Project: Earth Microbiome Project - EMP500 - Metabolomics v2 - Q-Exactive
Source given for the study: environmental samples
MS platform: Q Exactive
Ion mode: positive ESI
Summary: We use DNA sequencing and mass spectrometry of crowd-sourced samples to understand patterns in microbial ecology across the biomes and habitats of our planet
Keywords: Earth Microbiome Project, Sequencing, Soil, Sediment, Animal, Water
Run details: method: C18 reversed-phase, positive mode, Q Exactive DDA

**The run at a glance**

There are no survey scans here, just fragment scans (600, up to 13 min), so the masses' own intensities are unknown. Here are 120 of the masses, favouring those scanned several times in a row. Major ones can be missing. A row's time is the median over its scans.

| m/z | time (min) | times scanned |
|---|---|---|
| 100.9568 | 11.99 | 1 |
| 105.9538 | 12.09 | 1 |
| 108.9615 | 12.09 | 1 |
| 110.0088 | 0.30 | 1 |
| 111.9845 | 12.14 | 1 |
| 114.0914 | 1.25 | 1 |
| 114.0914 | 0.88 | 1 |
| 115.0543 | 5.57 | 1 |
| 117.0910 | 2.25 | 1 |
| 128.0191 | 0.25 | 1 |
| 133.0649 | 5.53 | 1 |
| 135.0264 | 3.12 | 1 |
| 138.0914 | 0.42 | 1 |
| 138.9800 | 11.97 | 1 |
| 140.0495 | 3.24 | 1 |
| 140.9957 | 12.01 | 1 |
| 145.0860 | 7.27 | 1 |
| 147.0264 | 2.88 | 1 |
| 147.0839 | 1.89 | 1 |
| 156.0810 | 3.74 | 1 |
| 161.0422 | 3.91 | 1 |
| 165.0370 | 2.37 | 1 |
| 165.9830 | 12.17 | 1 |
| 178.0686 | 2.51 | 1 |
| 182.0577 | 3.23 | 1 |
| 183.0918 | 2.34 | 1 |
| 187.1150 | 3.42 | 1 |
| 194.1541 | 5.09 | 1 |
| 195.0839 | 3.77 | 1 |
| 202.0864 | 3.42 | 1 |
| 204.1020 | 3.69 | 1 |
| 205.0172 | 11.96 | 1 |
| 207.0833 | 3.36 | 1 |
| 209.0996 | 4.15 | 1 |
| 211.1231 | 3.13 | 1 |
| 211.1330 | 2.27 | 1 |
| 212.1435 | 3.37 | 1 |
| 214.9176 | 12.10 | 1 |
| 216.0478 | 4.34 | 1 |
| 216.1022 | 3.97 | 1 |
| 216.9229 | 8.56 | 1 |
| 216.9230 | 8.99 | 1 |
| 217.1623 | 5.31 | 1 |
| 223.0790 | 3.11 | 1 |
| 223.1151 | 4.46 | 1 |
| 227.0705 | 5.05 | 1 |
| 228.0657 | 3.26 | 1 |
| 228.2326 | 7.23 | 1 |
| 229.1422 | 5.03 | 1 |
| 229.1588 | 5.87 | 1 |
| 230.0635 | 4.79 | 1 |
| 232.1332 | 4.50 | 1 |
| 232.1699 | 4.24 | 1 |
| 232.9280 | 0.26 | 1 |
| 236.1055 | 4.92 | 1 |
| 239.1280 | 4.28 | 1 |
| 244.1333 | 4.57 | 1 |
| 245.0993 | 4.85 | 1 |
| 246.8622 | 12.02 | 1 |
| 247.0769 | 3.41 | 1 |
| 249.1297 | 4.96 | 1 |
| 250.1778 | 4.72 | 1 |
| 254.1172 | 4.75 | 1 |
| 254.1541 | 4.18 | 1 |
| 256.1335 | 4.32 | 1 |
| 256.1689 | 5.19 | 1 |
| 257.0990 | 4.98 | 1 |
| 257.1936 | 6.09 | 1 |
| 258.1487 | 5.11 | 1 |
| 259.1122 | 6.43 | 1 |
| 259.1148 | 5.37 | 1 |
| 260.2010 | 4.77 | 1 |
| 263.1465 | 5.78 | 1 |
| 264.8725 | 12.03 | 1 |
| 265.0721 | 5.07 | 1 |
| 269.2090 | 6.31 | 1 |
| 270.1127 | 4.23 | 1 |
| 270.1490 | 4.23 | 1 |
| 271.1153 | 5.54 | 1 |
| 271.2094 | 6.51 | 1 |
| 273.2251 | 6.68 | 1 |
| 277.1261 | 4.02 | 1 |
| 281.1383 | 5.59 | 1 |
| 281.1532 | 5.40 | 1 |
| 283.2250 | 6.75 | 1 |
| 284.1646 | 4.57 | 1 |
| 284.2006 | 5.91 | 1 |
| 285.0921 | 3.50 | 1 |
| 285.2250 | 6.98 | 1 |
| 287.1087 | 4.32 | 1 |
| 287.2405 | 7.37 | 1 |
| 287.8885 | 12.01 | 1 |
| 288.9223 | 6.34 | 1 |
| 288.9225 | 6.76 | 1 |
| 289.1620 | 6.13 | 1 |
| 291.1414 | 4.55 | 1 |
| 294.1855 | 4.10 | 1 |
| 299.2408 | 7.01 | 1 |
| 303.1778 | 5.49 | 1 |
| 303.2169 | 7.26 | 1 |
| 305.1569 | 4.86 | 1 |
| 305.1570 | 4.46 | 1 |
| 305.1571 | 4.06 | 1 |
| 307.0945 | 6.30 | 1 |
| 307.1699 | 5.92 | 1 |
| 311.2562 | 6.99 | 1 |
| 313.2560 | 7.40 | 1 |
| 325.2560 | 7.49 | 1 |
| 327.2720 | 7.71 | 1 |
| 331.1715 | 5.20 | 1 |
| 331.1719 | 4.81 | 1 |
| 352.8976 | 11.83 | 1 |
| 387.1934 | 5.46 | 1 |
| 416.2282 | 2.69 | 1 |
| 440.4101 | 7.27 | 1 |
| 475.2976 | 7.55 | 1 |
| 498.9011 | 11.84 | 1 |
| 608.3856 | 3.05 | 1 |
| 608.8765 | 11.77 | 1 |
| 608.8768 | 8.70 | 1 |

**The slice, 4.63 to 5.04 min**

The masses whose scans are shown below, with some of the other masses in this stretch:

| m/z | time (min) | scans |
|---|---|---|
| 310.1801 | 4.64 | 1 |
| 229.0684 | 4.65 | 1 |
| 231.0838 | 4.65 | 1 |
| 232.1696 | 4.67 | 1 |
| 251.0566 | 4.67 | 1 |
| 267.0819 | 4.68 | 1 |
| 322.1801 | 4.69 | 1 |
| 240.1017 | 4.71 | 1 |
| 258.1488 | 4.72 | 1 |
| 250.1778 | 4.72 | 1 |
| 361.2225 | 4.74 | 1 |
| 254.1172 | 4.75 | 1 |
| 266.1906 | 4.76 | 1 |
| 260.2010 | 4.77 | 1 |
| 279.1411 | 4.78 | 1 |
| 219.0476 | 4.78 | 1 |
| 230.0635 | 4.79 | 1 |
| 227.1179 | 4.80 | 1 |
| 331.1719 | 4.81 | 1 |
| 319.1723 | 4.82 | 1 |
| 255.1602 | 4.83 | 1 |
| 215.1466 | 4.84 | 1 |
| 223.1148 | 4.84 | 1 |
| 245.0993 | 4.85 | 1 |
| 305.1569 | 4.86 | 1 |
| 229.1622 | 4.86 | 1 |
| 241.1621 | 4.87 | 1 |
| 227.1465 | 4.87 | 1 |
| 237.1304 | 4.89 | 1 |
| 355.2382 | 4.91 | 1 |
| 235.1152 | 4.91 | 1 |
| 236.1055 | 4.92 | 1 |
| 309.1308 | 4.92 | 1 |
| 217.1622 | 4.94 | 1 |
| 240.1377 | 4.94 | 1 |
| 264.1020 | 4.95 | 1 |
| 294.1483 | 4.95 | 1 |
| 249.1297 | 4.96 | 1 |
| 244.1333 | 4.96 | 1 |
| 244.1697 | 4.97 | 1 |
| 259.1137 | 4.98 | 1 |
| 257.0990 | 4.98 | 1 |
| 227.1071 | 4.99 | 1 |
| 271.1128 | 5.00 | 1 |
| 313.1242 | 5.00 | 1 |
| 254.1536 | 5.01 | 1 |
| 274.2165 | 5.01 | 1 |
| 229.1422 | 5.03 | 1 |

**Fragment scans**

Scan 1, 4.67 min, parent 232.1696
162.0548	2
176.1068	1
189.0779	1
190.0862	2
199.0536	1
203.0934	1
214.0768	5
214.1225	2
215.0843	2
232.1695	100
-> Ion formula probably C15H22NO+. Possibly formed in the source.

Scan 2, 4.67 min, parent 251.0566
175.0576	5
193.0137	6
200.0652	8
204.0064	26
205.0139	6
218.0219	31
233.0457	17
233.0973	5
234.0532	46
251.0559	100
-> Formula candidates: C13H15OS2+, score 0.54. Top candidate: [M+H]+ of C13H14OS2. If C13H15OS2+: assigned product ions: 233.0457 C13H13S2+, 205.0139 C11H9S2+, 193.0137 C10H9S2+, 175.0576 C11H11S+. Losses from the precursor: H2O to 233.0457, C2H6O to 205.0139.

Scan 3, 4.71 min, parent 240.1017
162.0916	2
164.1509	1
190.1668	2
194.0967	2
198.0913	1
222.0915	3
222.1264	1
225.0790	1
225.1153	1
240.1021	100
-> Losses from the precursor: H2O to 222.0915, C2H2O to 198.0913, CH2O2 to 194.0967.

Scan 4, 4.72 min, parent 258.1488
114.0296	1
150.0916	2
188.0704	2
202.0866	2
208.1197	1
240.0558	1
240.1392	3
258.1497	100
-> C16H20NO2+; most likely C16H19NO2 as [M+H]+. No structure assigned. (p = 0.73).
Assigned peaks: m/z 258.1497 precursor; m/z 240.1392 C16H18NO+ loss of H2O; m/z 202.0866 C12H12NO2+ loss of C4H8; m/z 188.0704 C11H10NO2+ loss of C5H10; m/z 150.0916 C9H12NO+
Structure candidates for C16H19NO2 [M+H]+, most likely first: Cc1cc2c3c(c1C)C(=O)C(=O)N3C(C)(C)CC2C, p=0.42; C=c1c(C)cc2c3c1=C(O)C(=O)N3C(C)(C)CC2C, p=0.08; CCc1cc2c3c(c1)C(C)CC(C)(C)N3C(=O)C2=O, p=0.06; none of these, p=0.44

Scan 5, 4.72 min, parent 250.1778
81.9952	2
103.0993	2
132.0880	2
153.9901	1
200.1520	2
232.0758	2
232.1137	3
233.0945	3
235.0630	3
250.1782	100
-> Composition C13H25NNaO2+; not identified further. This ion alone may not settle the call.

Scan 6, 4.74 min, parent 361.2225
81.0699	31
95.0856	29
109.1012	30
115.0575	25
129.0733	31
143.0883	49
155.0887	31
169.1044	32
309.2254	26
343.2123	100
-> Losses from the precursor: H2O to 343.2123. Fragments with one fitting formula: 109.1012 C8H13+, 95.0856 C7H11+, 81.0699 C6H9+.

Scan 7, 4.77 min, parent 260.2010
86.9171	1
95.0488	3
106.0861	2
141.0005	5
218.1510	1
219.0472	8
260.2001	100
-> Composition C17H26NO+; not identified further. This ion alone may not settle the call.

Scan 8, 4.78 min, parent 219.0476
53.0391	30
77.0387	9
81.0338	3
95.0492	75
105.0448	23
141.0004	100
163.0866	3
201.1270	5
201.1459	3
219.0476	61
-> Likely Diphenylsulfone, O=S(=O)(c1ccccc1)c1ccccc1 (C12H10O2S, [M+H]+). (p = 0.90). Class: Benzene and substituted derivatives.
Assigned peaks: m/z 219.0476 precursor; m/z 141.0004 C6H5O2S+ (piece *S(=O)(=O)c1ccccc1); m/z 95.0492 C6H7O+; m/z 77.0387 C6H5+ phenyl; m/z 53.0391 C4H5+
Structure candidates for C12H10O2S [M+H]+, most likely first: Diphenylsulfone, O=S(=O)(c1ccccc1)c1ccccc1, p=0.90; none of these, p=0.10

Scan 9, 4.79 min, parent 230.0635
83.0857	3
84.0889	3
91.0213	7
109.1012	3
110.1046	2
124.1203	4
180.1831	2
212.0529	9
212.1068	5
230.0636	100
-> Losses from the precursor: H2O to 212.0529.

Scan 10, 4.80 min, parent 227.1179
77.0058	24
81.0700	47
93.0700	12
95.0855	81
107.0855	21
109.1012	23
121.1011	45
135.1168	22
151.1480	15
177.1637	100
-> Fragments with one fitting formula: 151.1480 C11H19+, 135.1168 C10H15+, 121.1011 C9H13+, 109.1012 C8H13+, 107.0855 C8H11+, 95.0855 C7H11+, 93.0700 C7H9+, 81.0700 C6H9+.

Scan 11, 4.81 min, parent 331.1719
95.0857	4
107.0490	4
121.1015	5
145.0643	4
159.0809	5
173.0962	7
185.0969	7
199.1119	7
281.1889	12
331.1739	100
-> Fragments with one fitting formula: 121.1015 C9H13+, 107.0490 C7H7O+, 95.0857 C7H11+.

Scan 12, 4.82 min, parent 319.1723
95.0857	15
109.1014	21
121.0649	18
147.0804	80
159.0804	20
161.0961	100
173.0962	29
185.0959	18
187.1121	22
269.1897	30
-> Formula candidates: C19H27O2S+, score 0.23. Fragments with one fitting formula: 121.0649 C8H9O+, 109.1014 C8H13+, 95.0857 C7H11+.

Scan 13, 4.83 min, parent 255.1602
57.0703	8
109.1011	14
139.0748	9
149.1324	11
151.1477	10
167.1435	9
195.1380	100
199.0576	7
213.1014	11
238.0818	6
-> C14H23O4+; most likely C14H22O4 as [M+H]+. No structure assigned. (p = 0.87).
Assigned peaks: m/z 195.1380 C12H19O2+ loss of C2H4O2; m/z 167.1435 C11H19O+ loss of C3H4O3; m/z 151.1477 C11H19+; m/z 149.1324 C11H17+; m/z 139.0748 C8H11O2+; m/z 109.1011 C8H13+; m/z 57.0703 C4H9+

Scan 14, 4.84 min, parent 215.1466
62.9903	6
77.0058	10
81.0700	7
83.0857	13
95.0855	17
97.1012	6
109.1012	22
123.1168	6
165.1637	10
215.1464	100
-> C12H23OS+; most likely C12H22OS as [M+H]+. No structure assigned. (p = 0.90).
Assigned peaks: m/z 215.1464 precursor; m/z 165.1637 C12H21+ loss of H2OS; m/z 123.1168 C9H15+ loss of C3H8OS; m/z 109.1012 C8H13+; m/z 97.1012 C7H13+; m/z 95.0855 C7H11+; m/z 83.0857 C6H11+; m/z 81.0700 C6H9+; m/z 77.0058 C2H5OS+; m/z 62.9903 CH3OS+

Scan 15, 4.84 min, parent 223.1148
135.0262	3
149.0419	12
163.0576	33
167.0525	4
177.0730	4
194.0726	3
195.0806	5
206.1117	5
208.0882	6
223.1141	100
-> C13H19OS+; most likely C13H18OS as [M+H]+. No structure assigned. (p = 0.74).
Assigned peaks: m/z 223.1141 precursor; m/z 206.1117 C13H18S+•; m/z 177.0730 C11H13S+ loss of C2H6O; m/z 167.0525 C9H11OS+ loss of C4H8; m/z 163.0576 C10H11S+ loss of C3H8O; m/z 149.0419 C9H9S+ loss of C4H10O; m/z 135.0262 C8H7S+ loss of C5H12O

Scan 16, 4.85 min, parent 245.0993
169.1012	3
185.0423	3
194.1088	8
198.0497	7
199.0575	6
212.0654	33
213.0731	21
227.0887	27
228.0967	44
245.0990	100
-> Ion formula probably C15H17OS+. (p = 0.53).
Assigned peaks: m/z 245.0990 precursor; m/z 228.0967 C15H16S+•; m/z 227.0887 C15H15S+ loss of H2O; m/z 213.0731 C14H13S+ loss of CH4O; m/z 212.0654 C14H12S+•; m/z 199.0575 C13H11S+ loss of C2H6O; m/z 198.0497 C13H10S+•; m/z 194.1088 C15H14+•; m/z 185.0423 C12H9S+ loss of C3H8O; m/z 169.1012 C13H13+ loss of C2H4OS

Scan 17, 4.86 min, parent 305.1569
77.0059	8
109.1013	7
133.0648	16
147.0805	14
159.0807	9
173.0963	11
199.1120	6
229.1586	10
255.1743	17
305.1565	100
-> Formula candidates: C18H25O2S+, score 0.71. If C18H25O2S+: peaks explained: 255.1743 C18H23O+, 229.1586 C16H21O+, 199.1120 C14H15O+, 173.0963 C12H13O+, 159.0807 C11H11O+, 147.0805 C10H11O+, 133.0648 C9H9O+, 109.1013 C8H13+, 77.0059 C2H5OS+.

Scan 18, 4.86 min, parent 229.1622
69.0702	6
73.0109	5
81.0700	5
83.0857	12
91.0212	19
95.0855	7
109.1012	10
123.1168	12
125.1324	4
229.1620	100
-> Composition C13H25OS+; not identified further. (p = 0.95).
Assigned peaks: m/z 229.1620 precursor; m/z 125.1324 C9H17+; m/z 123.1168 C9H15+; m/z 109.1012 C8H13+; m/z 95.0855 C7H11+; m/z 91.0212 C3H7OS+; m/z 83.0857 C6H11+; m/z 81.0700 C6H9+; m/z 73.0109 C3H5S+; m/z 69.0702 C5H9+

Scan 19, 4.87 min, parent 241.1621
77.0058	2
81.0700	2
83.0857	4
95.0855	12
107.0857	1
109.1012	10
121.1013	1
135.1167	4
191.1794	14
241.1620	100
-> C14H25OS+; most likely C14H24OS as [M+H]+. No structure assigned. (p = 0.86).
Assigned peaks: m/z 241.1620 precursor; m/z 191.1794 C14H23+ loss of H2OS; m/z 135.1167 C10H15+; m/z 121.1013 C9H13+; m/z 109.1012 C8H13+; m/z 107.0857 C8H11+; m/z 95.0855 C7H11+; m/z 83.0857 C6H11+; m/z 81.0700 C6H9+; m/z 77.0058 C2H5OS+

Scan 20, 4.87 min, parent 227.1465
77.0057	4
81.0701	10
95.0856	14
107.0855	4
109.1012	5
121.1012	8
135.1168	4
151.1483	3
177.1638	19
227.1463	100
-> C13H23OS+; most likely C13H22OS as [M+H]+. No structure assigned. (p = 0.86).
Assigned peaks: m/z 227.1463 precursor; m/z 177.1638 C13H21+ loss of H2OS; m/z 151.1483 C11H19+ loss of C2H4OS; m/z 135.1168 C10H15+ loss of C3H8OS; m/z 121.1012 C9H13+; m/z 109.1012 C8H13+; m/z 107.0855 C8H11+; m/z 95.0856 C7H11+; m/z 81.0701 C6H9+; m/z 77.0057 C2H5OS+

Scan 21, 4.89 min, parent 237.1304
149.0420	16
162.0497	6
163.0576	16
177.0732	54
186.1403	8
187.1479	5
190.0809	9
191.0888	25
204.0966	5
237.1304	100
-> Composition C14H21OS+; not identified further. (p = 0.99).
Assigned peaks: m/z 237.1304 precursor; m/z 191.0888 C12H15S+ loss of C2H6O; m/z 190.0809 C12H14S+•; m/z 187.1479 C14H19+ loss of H2OS; m/z 186.1403 C14H18+•; m/z 177.0732 C11H13S+ loss of C3H8O; m/z 163.0576 C10H11S+ loss of C4H10O; m/z 162.0497 C10H10S+•; m/z 149.0420 C9H9S+ loss of C5H12O

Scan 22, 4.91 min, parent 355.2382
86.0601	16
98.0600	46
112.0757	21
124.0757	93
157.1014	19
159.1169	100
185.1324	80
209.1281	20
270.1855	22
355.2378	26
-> Ion formula probably C22H31N2O2+. (p = 0.77).
Assigned peaks: m/z 355.2378 precursor; m/z 270.1855 C18H24NO+ loss of C4H7NO; m/z 209.1281 C11H17N2O2+; m/z 185.1324 C14H17+; m/z 159.1169 C12H15+; m/z 157.1014 C12H13+; m/z 124.0757 C7H10NO+; m/z 112.0757 C6H10NO+; m/z 98.0600 C5H8NO+; m/z 86.0601 C4H8NO+

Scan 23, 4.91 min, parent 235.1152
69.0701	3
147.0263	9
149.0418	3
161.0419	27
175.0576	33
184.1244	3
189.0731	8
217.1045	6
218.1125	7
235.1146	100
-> Composition C14H19OS+; not identified further. (p = 0.99).
Assigned peaks: m/z 235.1146 precursor; m/z 218.1125 C14H18S+•; m/z 217.1045 C14H17S+ loss of H2O; m/z 189.0731 C12H13S+ loss of C2H6O; m/z 175.0576 C11H11S+ loss of C3H8O; m/z 161.0419 C10H9S+ loss of C4H10O; m/z 149.0418 C9H9S+ loss of C5H10O; m/z 147.0263 C9H7S+ loss of C5H12O; m/z 69.0701 C5H9+

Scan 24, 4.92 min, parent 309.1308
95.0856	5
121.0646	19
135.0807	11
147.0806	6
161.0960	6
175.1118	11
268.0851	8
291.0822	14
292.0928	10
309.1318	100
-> Ion formula probably C14H22NaO6+. This ion alone may not settle the call. (p = 0.86).
Assigned peaks: m/z 309.1318 precursor; m/z 175.1118 C12H15O+; m/z 161.0960 C11H13O+; m/z 147.0806 C10H11O+; m/z 135.0807 C9H11O+; m/z 121.0646 C8H9O+; m/z 95.0856 C7H11+

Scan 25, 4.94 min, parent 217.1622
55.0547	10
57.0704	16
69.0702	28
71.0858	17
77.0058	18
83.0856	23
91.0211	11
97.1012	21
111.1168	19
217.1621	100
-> C12H25OS+; most likely C12H24OS as [M+H]+. No structure assigned. (p = 0.93).
Assigned peaks: m/z 217.1621 precursor; m/z 111.1168 C8H15+; m/z 97.1012 C7H13+; m/z 91.0211 C3H7OS+; m/z 83.0856 C6H11+; m/z 77.0058 C2H5OS+; m/z 71.0858 C5H11+; m/z 69.0702 C5H9+; m/z 57.0704 C4H9+; m/z 55.0547 C4H7+
Structure candidates for C12H24OS [M+H]+, most likely first: CCCCCCCCCCCC=S=O (in silico), p=0.10; none of these, p=0.90

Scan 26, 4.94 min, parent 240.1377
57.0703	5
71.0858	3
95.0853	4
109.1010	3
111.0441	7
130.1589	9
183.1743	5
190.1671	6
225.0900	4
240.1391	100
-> Ion formula probably C16H18NO+. This scan alone may not settle the call.

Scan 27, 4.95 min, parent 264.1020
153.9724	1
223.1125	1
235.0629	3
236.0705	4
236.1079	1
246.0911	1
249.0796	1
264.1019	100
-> C17H14NO2+; most likely C17H13NO2 as [M+H]+. No structure assigned. (p = 0.82).
Assigned peaks: m/z 264.1019 precursor; m/z 249.0796 C16H11NO2+•; m/z 246.0911 C17H12NO+ loss of H2O; m/z 236.1079 C16H14NO+ loss of CO; m/z 236.0705 C15H10NO2+ loss of C2H4; m/z 235.0629 C15H9NO2+•

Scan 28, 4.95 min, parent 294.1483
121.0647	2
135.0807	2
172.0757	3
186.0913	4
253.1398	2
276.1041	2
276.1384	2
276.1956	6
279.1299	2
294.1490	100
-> Losses from the precursor: H2O to 276.1384. Fragments with one fitting formula: 135.0807 C9H11O+, 121.0647 C8H9O+.

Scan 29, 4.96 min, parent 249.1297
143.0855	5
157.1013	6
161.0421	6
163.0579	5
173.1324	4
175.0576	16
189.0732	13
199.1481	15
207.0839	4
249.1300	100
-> Composition C15H21OS+; not identified further. (p = 0.99).
Assigned peaks: m/z 249.1300 precursor; m/z 207.0839 C12H15OS+ loss of C3H6; m/z 199.1481 C15H19+ loss of H2OS; m/z 189.0732 C12H13S+ loss of C3H8O; m/z 175.0576 C11H11S+ loss of C4H10O; m/z 173.1324 C13H17+ loss of C2H4OS; m/z 163.0579 C10H11S+ loss of C5H10O; m/z 161.0421 C10H9S+ loss of C5H12O; m/z 157.1013 C12H13+ loss of C3H8OS; m/z 143.0855 C11H11+

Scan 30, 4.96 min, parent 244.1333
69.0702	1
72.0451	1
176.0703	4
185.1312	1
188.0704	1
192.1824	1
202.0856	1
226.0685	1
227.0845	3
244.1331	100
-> C15H18NO2+; most likely C15H17NO2 as [M+H]+. No structure assigned. (p = 0.74).
Assigned peaks: m/z 244.1331 precursor; m/z 202.0856 C12H12NO2+ loss of C3H6; m/z 188.0704 C11H10NO2+ loss of C4H8; m/z 176.0703 C10H10NO2+ loss of C5H8; m/z 72.0451 C3H6NO+; m/z 69.0702 C5H9+
Structure candidates for C15H17NO2 [M+H]+, most likely first: C=CC(C)(C)n1cc(C(=O)OC)c2ccccc21, p=0.06; COc1c(C=CC(C)C)c(O)nc2ccccc12 (in silico), p=0.03; 2,3,3,9-tetramethyl-2H-furo[2,3-b]quinolin-4-one, CC1Oc2c(c(=O)c3ccccc3n2C)C1(C)C, p=0.03; none of these, p=0.88

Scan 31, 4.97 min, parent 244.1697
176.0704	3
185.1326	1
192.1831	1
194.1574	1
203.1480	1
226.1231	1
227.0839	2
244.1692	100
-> Ion formula probably C16H22NO+. This scan alone may not settle the call.

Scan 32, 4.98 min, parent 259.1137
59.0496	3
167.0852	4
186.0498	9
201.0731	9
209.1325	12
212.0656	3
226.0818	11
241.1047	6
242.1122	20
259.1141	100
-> Fragments with one fitting formula: 59.0496 C3H7O+.

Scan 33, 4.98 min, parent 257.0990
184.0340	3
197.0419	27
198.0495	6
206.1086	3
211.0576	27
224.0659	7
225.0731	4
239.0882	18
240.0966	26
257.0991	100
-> The ion is best explained as C16H17OS+.
Assigned peaks: m/z 257.0991 precursor; m/z 240.0966 C16H16S+•; m/z 239.0882 C16H15S+ loss of H2O; m/z 225.0731 C15H13S+ loss of CH4O; m/z 224.0659 C15H12S+•; m/z 211.0576 C14H11S+ loss of C2H6O; m/z 206.1086 C16H14+•; m/z 198.0495 C13H10S+•; m/z 197.0419 C13H9S+ loss of C3H8O; m/z 184.0340 C12H8S+•

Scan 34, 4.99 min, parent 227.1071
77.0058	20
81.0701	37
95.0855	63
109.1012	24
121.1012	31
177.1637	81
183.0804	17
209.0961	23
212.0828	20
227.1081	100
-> Ion formula probably C15H15O2+.

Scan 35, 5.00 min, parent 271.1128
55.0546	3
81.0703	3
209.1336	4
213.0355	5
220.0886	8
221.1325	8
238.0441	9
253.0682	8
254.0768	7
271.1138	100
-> Composition C15H20NaOS+; not identified further. This ion alone may not settle the call.

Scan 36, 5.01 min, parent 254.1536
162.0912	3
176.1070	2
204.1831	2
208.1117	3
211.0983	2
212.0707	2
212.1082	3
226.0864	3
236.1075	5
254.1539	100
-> Losses from the precursor: C2H6O to 208.1117, C6H6 to 176.1070.

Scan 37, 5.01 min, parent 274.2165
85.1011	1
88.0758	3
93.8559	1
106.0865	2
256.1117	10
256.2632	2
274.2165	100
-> Composition C18H28NO+; not identified further. This scan alone may not settle the call.

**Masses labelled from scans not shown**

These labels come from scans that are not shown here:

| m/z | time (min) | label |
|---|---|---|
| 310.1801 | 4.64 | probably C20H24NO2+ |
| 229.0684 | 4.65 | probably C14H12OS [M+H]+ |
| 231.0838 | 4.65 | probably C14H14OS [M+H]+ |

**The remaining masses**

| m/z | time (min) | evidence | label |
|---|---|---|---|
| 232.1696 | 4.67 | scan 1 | tentatively C15H22NO+ |
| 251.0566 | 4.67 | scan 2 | unknown |
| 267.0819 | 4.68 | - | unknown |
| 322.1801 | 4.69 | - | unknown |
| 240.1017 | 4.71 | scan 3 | unknown |
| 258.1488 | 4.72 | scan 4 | probably C16H19NO2 [M+H]+ |
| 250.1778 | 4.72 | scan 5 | probably C13H25NNaO2+ |
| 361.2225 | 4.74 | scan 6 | unknown |
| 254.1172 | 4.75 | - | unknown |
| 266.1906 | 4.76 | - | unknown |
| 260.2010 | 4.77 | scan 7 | probably C17H26NO+ |
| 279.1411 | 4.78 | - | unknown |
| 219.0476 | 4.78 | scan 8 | likely Diphenylsulfone, C12H10O2S [M+H]+, usually a lab contaminant |
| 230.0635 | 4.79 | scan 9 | unknown |
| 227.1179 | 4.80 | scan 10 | unknown |
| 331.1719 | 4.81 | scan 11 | unknown |
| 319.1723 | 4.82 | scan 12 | unknown |
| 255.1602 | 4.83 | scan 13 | probably C14H22O4 [M+H]+ |
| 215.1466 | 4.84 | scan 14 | probably C12H22OS [M+H]+ |
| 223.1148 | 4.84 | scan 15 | probably C13H18OS [M+H]+ |
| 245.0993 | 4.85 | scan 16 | tentatively C15H17OS+ |
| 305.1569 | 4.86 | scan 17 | unknown |
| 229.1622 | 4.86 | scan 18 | C13H25OS+ |
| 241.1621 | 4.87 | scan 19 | probably C14H24OS [M+H]+ |
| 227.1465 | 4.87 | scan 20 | probably C13H22OS [M+H]+ |
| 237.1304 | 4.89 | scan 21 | C14H21OS+ |
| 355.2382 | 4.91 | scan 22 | tentatively C22H31N2O2+ |
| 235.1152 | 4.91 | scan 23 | C14H19OS+ |
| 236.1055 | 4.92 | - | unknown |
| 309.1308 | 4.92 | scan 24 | tentatively C14H22NaO6+ |
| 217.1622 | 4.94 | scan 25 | probably C12H24OS [M+H]+ |
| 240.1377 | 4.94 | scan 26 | tentatively C16H18NO+ |
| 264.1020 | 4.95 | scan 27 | probably C17H13NO2 [M+H]+ |
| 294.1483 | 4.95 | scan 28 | unknown |
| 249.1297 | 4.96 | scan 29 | C15H21OS+ |
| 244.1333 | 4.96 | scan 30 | probably C15H17NO2 [M+H]+ |
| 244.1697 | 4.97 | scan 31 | tentatively C16H22NO+ |
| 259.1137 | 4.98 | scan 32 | unknown |
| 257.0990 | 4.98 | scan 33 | C16H17OS+ |
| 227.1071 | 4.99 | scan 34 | tentatively C15H15O2+ |
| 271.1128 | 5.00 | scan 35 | probably C15H20NaOS+ |
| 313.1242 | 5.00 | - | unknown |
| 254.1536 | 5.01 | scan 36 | unknown |
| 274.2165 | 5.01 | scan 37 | probably C18H28NO+ |
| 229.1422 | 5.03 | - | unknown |